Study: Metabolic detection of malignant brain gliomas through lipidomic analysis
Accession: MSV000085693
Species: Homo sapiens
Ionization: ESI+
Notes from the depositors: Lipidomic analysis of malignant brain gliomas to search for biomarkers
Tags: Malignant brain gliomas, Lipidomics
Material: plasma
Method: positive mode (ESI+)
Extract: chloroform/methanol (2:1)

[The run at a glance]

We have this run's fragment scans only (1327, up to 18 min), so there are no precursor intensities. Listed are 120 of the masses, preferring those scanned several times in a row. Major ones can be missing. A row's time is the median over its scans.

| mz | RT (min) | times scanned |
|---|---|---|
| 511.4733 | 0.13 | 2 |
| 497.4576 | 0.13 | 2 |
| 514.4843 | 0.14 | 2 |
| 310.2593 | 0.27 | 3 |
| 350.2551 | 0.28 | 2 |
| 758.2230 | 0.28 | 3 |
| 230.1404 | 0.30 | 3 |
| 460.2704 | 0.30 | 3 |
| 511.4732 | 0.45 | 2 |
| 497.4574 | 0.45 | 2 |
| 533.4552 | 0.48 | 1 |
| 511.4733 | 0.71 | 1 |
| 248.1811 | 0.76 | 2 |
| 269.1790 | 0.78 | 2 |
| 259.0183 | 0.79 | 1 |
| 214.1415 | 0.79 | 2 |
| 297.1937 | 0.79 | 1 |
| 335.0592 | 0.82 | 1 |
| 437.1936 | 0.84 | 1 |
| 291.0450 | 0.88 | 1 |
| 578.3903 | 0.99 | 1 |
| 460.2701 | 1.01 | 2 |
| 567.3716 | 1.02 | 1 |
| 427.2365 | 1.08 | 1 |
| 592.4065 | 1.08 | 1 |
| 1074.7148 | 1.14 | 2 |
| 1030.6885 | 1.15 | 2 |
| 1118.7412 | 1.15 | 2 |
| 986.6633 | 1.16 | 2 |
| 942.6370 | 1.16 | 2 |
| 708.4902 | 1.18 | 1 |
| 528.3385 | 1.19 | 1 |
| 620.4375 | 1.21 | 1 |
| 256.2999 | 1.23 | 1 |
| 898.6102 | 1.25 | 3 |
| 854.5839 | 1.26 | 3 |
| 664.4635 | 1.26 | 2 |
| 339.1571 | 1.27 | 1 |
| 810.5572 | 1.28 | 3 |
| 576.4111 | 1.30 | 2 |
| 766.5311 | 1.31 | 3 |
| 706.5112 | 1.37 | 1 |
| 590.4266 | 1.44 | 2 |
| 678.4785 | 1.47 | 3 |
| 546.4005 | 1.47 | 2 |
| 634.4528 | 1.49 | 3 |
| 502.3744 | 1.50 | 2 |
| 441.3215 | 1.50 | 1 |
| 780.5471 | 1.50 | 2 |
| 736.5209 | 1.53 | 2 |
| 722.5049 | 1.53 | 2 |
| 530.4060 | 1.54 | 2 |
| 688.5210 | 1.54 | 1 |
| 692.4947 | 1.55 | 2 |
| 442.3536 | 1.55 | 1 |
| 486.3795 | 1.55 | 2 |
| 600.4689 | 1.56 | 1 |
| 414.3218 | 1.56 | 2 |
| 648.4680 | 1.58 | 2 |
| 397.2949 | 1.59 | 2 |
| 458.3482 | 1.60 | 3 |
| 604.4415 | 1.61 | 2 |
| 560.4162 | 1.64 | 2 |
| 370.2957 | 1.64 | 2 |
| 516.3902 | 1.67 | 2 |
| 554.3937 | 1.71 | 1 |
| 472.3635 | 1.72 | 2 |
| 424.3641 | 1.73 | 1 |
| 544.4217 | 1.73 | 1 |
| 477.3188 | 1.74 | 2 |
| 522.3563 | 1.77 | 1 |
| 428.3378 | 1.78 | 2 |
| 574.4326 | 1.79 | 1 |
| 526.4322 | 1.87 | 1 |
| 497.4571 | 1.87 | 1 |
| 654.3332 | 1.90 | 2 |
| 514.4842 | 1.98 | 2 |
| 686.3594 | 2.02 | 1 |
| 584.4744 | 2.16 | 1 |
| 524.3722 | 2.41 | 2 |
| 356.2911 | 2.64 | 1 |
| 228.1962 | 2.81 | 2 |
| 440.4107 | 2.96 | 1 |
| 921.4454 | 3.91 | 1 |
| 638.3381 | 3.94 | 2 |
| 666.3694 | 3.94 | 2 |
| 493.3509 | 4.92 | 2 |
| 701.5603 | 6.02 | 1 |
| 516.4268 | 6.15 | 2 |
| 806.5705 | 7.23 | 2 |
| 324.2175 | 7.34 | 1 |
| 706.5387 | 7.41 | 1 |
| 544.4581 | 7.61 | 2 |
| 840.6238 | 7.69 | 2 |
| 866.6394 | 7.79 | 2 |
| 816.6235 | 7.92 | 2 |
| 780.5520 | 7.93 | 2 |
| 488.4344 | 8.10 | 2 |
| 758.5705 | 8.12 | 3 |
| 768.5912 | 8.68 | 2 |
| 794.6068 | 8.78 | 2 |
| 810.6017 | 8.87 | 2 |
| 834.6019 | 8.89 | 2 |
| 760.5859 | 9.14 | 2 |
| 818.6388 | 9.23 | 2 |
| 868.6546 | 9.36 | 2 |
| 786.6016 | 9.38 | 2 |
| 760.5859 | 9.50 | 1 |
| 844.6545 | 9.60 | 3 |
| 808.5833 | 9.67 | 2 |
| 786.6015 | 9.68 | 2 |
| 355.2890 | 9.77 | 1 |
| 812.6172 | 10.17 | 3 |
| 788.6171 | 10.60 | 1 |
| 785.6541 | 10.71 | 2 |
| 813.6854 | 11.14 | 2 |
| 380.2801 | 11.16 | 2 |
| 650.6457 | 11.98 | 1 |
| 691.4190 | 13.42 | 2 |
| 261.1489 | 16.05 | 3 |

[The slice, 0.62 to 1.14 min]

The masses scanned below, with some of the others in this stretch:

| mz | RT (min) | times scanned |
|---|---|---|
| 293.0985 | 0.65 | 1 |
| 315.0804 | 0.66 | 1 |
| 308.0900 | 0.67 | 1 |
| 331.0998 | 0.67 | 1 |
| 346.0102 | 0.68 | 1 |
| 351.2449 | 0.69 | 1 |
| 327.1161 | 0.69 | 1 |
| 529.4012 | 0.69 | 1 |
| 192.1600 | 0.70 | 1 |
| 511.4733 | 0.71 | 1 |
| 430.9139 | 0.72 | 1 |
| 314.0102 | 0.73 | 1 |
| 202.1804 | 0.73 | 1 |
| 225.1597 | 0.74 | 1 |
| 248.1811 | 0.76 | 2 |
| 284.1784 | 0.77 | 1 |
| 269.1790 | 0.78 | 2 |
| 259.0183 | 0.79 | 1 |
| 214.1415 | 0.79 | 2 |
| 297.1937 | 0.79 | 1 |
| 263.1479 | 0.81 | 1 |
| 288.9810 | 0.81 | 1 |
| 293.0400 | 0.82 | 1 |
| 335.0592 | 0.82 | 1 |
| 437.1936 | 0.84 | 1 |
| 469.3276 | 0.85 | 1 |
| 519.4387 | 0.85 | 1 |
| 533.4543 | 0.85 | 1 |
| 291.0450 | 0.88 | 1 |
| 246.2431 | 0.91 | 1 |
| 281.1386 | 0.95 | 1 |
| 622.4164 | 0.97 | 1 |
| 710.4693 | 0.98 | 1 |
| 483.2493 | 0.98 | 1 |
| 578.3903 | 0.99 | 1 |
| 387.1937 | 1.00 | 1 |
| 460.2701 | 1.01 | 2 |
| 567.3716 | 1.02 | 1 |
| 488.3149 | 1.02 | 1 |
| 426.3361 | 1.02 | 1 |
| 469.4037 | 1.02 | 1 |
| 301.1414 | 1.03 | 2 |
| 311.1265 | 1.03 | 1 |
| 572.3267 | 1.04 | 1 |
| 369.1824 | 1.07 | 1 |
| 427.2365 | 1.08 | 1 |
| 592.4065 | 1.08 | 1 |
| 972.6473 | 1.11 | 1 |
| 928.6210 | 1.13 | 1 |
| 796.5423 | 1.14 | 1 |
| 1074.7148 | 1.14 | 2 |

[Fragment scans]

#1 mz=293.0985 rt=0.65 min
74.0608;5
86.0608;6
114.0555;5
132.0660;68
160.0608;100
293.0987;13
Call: Peaks explained: 160.0608 C6H10NO4+, 132.0660 C5H10NO3+, 86.0608 C4H8NO+. [M+H]+, C10H16N2O8, O=C(O)CN(CCN(CC(=O)O)CC(=O)O)CC(=O)O, EDTA [level 2]

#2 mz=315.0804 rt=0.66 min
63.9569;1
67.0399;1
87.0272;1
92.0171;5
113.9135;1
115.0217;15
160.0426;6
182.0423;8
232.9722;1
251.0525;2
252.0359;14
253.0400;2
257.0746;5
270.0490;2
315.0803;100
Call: Appears at about the same time as scan 1, and together they fit one molecule, C10H16N2O8, as [M+H]+ there and [M+Na]+ here. That would make the ion C10H16N2NaO8+.

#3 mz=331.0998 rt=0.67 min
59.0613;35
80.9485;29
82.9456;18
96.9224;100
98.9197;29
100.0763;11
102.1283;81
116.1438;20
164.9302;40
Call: Low-mass fragments fit 116.1438 C7H18N+, 102.1283 C6H16N+, 100.0763 C5H10NO+.

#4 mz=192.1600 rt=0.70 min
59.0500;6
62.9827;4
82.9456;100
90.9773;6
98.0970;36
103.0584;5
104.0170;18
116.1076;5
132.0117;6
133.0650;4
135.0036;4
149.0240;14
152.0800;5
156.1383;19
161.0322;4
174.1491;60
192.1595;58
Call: Losses from the precursor: H2O to 174.1491, 2 H2O to 156.1383.

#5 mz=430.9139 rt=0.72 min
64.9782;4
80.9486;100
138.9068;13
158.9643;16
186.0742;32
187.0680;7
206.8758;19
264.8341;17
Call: Likely salt cluster ion. (p = 0.65)

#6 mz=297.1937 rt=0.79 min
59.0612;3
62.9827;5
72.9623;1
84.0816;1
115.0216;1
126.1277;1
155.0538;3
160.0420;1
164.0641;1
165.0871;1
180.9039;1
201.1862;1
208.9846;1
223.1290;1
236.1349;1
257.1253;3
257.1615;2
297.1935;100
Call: Best ion formula, uncertain: C17H26N2NaO+. This ion alone may not settle the call.

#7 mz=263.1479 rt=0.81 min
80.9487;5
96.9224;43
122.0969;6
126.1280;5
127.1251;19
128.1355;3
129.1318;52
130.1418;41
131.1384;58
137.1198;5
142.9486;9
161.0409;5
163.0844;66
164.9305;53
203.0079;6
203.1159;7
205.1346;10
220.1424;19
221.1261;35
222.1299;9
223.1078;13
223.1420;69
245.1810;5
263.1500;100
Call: Losses from the precursor: HNCO to 220.1424. Low-mass fragments fit 126.1280 C8H16N+, 122.0969 C8H12N+.

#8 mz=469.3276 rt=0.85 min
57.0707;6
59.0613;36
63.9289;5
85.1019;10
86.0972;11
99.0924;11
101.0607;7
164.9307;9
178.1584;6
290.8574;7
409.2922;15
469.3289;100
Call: Low-mass fragments fit 99.0924 C5H11N2+, 86.0972 C5H12N+, 85.1019 C6H13+.

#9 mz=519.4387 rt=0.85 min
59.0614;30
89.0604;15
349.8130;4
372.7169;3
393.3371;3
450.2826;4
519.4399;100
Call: Ion formula C31H60NaO4+; adduct and structure open. This ion alone may not settle the call.

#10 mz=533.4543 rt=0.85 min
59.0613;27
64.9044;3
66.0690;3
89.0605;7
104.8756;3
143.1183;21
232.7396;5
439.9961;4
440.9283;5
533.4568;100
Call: Ion formula C32H62NaO4+; adduct and structure open. This ion alone may not settle the call.

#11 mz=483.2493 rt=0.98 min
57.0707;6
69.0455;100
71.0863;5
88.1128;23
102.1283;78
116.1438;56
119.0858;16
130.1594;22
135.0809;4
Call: Low-mass fragments fit 130.1594 C8H20N+, 119.0858 C9H11+, 116.1438 C7H18N+, 102.1283 C6H16N+, 88.1128 C5H14N+.

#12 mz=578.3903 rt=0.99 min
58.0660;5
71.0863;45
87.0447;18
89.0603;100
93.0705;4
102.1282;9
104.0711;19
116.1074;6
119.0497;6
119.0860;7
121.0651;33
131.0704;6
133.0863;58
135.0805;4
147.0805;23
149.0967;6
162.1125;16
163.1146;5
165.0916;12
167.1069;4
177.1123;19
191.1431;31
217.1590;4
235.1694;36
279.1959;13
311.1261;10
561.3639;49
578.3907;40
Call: Assigned ions: 235.1694 C15H23O2+, 191.1431 C13H19O+, 133.0863 C6H13O3+, 121.0651 C8H9O+, 89.0603 C4H9O2+, 71.0863 C5H11+. [M+NH4]+ of C29H52O10; a weak lead is CCCCCc1ccc(OCCOCCOCCOCCOCCOCCOCCOCCOCCO)cc1 or something close to it. (p = 0.52).
Structure candidates for C29H52O10 [M+NH4]+, most likely first: 0.22 CCCCCc1ccc(OCCOCCOCCOCCOCCOCCOCCOCCOCCO)cc1; 0.08 CCC(C)(C)c1ccc(OCCOCCOCCOCCOCCOCCOCCOCCOCCO)cc1 (in silico); 0.70 none of these

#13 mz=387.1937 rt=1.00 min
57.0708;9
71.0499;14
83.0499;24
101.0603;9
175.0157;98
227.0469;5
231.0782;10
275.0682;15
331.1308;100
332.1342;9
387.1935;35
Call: Peaks explained: 331.1308 C17H19N2O5+, 83.0499 C5H7O+. Best ion formula, uncertain: C21H27N2O5+. (p = 0.75)

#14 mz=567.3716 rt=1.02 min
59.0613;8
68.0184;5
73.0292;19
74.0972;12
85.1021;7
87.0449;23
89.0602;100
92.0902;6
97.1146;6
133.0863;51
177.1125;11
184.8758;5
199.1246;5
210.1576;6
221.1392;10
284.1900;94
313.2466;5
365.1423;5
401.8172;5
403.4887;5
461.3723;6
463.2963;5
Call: Possibly a dimer of the ion at 284.1900. Low-mass fragments fit 133.0863 C6H13O3+, 89.0602 C4H9O2+, 74.0972 C4H12N+, 73.0292 C3H5O2+.

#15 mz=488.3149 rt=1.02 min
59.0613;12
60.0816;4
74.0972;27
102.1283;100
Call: Formula candidates: C25H47NO6P+, score 0.20. Low-mass fragments fit 102.1283 C6H16N+, 74.0972 C4H12N+.

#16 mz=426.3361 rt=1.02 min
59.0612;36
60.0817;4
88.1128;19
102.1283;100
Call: Low-mass fragments fit 102.1283 C6H16N+, 88.1128 C5H14N+.

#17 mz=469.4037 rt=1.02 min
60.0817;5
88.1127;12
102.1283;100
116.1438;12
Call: Low-mass fragments fit 116.1438 C7H18N+, 102.1283 C6H16N+, 88.1127 C5H14N+.

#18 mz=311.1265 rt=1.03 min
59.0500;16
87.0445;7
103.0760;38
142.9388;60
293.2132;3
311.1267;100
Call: Low-mass fragments fit 103.0760 C5H11O2+, 87.0445 C4H7O2+.

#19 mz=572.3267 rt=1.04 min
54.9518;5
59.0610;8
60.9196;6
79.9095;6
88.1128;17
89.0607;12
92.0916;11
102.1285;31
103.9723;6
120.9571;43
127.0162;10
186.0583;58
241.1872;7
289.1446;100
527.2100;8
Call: Low-mass fragments fit 102.1285 C6H16N+, 88.1128 C5H14N+, 59.0610 C2H7N2+.

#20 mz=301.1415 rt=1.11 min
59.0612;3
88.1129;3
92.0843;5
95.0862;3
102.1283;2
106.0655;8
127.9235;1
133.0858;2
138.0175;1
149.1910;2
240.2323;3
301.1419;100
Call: Best ion formula, uncertain: C16H22NaO4+. A better scan would help confirm this.

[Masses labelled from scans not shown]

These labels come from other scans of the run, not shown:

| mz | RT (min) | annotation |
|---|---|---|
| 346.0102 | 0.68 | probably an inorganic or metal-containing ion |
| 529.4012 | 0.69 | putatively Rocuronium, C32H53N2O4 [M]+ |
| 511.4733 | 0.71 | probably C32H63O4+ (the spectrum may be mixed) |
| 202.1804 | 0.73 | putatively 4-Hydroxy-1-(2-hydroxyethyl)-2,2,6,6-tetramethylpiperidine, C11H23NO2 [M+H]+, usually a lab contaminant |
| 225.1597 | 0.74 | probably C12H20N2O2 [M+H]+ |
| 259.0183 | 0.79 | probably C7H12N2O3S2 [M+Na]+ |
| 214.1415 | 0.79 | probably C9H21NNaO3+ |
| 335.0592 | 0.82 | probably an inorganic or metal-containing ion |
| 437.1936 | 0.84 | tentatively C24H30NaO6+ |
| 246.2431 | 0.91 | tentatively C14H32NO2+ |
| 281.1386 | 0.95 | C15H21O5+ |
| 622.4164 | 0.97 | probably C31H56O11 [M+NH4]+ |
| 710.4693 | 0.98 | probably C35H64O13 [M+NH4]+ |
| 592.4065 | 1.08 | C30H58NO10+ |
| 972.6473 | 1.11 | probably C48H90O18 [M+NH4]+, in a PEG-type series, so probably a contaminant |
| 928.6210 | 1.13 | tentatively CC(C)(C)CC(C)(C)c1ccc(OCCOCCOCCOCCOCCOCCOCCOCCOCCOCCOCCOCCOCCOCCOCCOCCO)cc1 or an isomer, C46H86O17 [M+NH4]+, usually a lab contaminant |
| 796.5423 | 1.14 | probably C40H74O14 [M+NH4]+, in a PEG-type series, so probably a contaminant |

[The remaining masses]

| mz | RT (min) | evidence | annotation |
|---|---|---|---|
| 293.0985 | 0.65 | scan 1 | putatively EDTA, C10H16N2O8 [M+H]+, usually a lab contaminant |
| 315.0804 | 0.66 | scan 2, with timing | probably [M+Na]+ of the molecule that gives 293.0985 (putatively EDTA), usually a lab contaminant |
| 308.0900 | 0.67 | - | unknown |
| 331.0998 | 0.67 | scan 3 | unknown |
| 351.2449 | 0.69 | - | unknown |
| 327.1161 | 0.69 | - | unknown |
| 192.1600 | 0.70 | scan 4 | unknown |
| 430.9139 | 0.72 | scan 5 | probably a salt cluster ion |
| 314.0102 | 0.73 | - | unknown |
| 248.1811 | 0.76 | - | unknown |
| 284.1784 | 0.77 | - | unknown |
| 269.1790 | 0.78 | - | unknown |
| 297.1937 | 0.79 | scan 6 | tentatively C17H26N2NaO+ |
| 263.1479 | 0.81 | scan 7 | unknown |
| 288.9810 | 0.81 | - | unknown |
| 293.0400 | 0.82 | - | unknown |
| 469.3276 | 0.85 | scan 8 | unknown |
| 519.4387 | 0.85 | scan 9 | probably C31H60NaO4+ |
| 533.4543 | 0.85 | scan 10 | probably C32H62NaO4+ |
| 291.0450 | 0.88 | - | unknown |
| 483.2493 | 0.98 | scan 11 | unknown |
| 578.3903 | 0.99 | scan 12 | tentatively CCCCCc1ccc(OCCOCCOCCOCCOCCOCCOCCOCCOCCO)cc1 or an isomer, C29H52O10 [M+NH4]+, usually a lab contaminant |
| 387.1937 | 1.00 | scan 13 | tentatively C21H27N2O5+ |
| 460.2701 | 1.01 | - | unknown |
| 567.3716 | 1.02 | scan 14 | unknown |
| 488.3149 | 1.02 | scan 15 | unknown |
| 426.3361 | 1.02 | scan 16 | unknown |
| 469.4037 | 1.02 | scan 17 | unknown |
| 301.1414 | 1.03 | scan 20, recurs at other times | tentatively C16H22NaO4+ (perhaps background, or a peak's tail) |
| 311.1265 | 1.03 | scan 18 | unknown |
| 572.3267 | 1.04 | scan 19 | unknown |
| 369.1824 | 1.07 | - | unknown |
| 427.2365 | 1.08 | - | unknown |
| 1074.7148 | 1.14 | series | probably an ethoxylated polymer, in a series with steps of C2H4O |

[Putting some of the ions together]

- At 0.65 min, 2 masses probably come from one molecule, putatively EDTA (C10H16N2O8), usually a lab contaminant: 293.0985 [M+H]+ and 315.0804 [M+Na]+.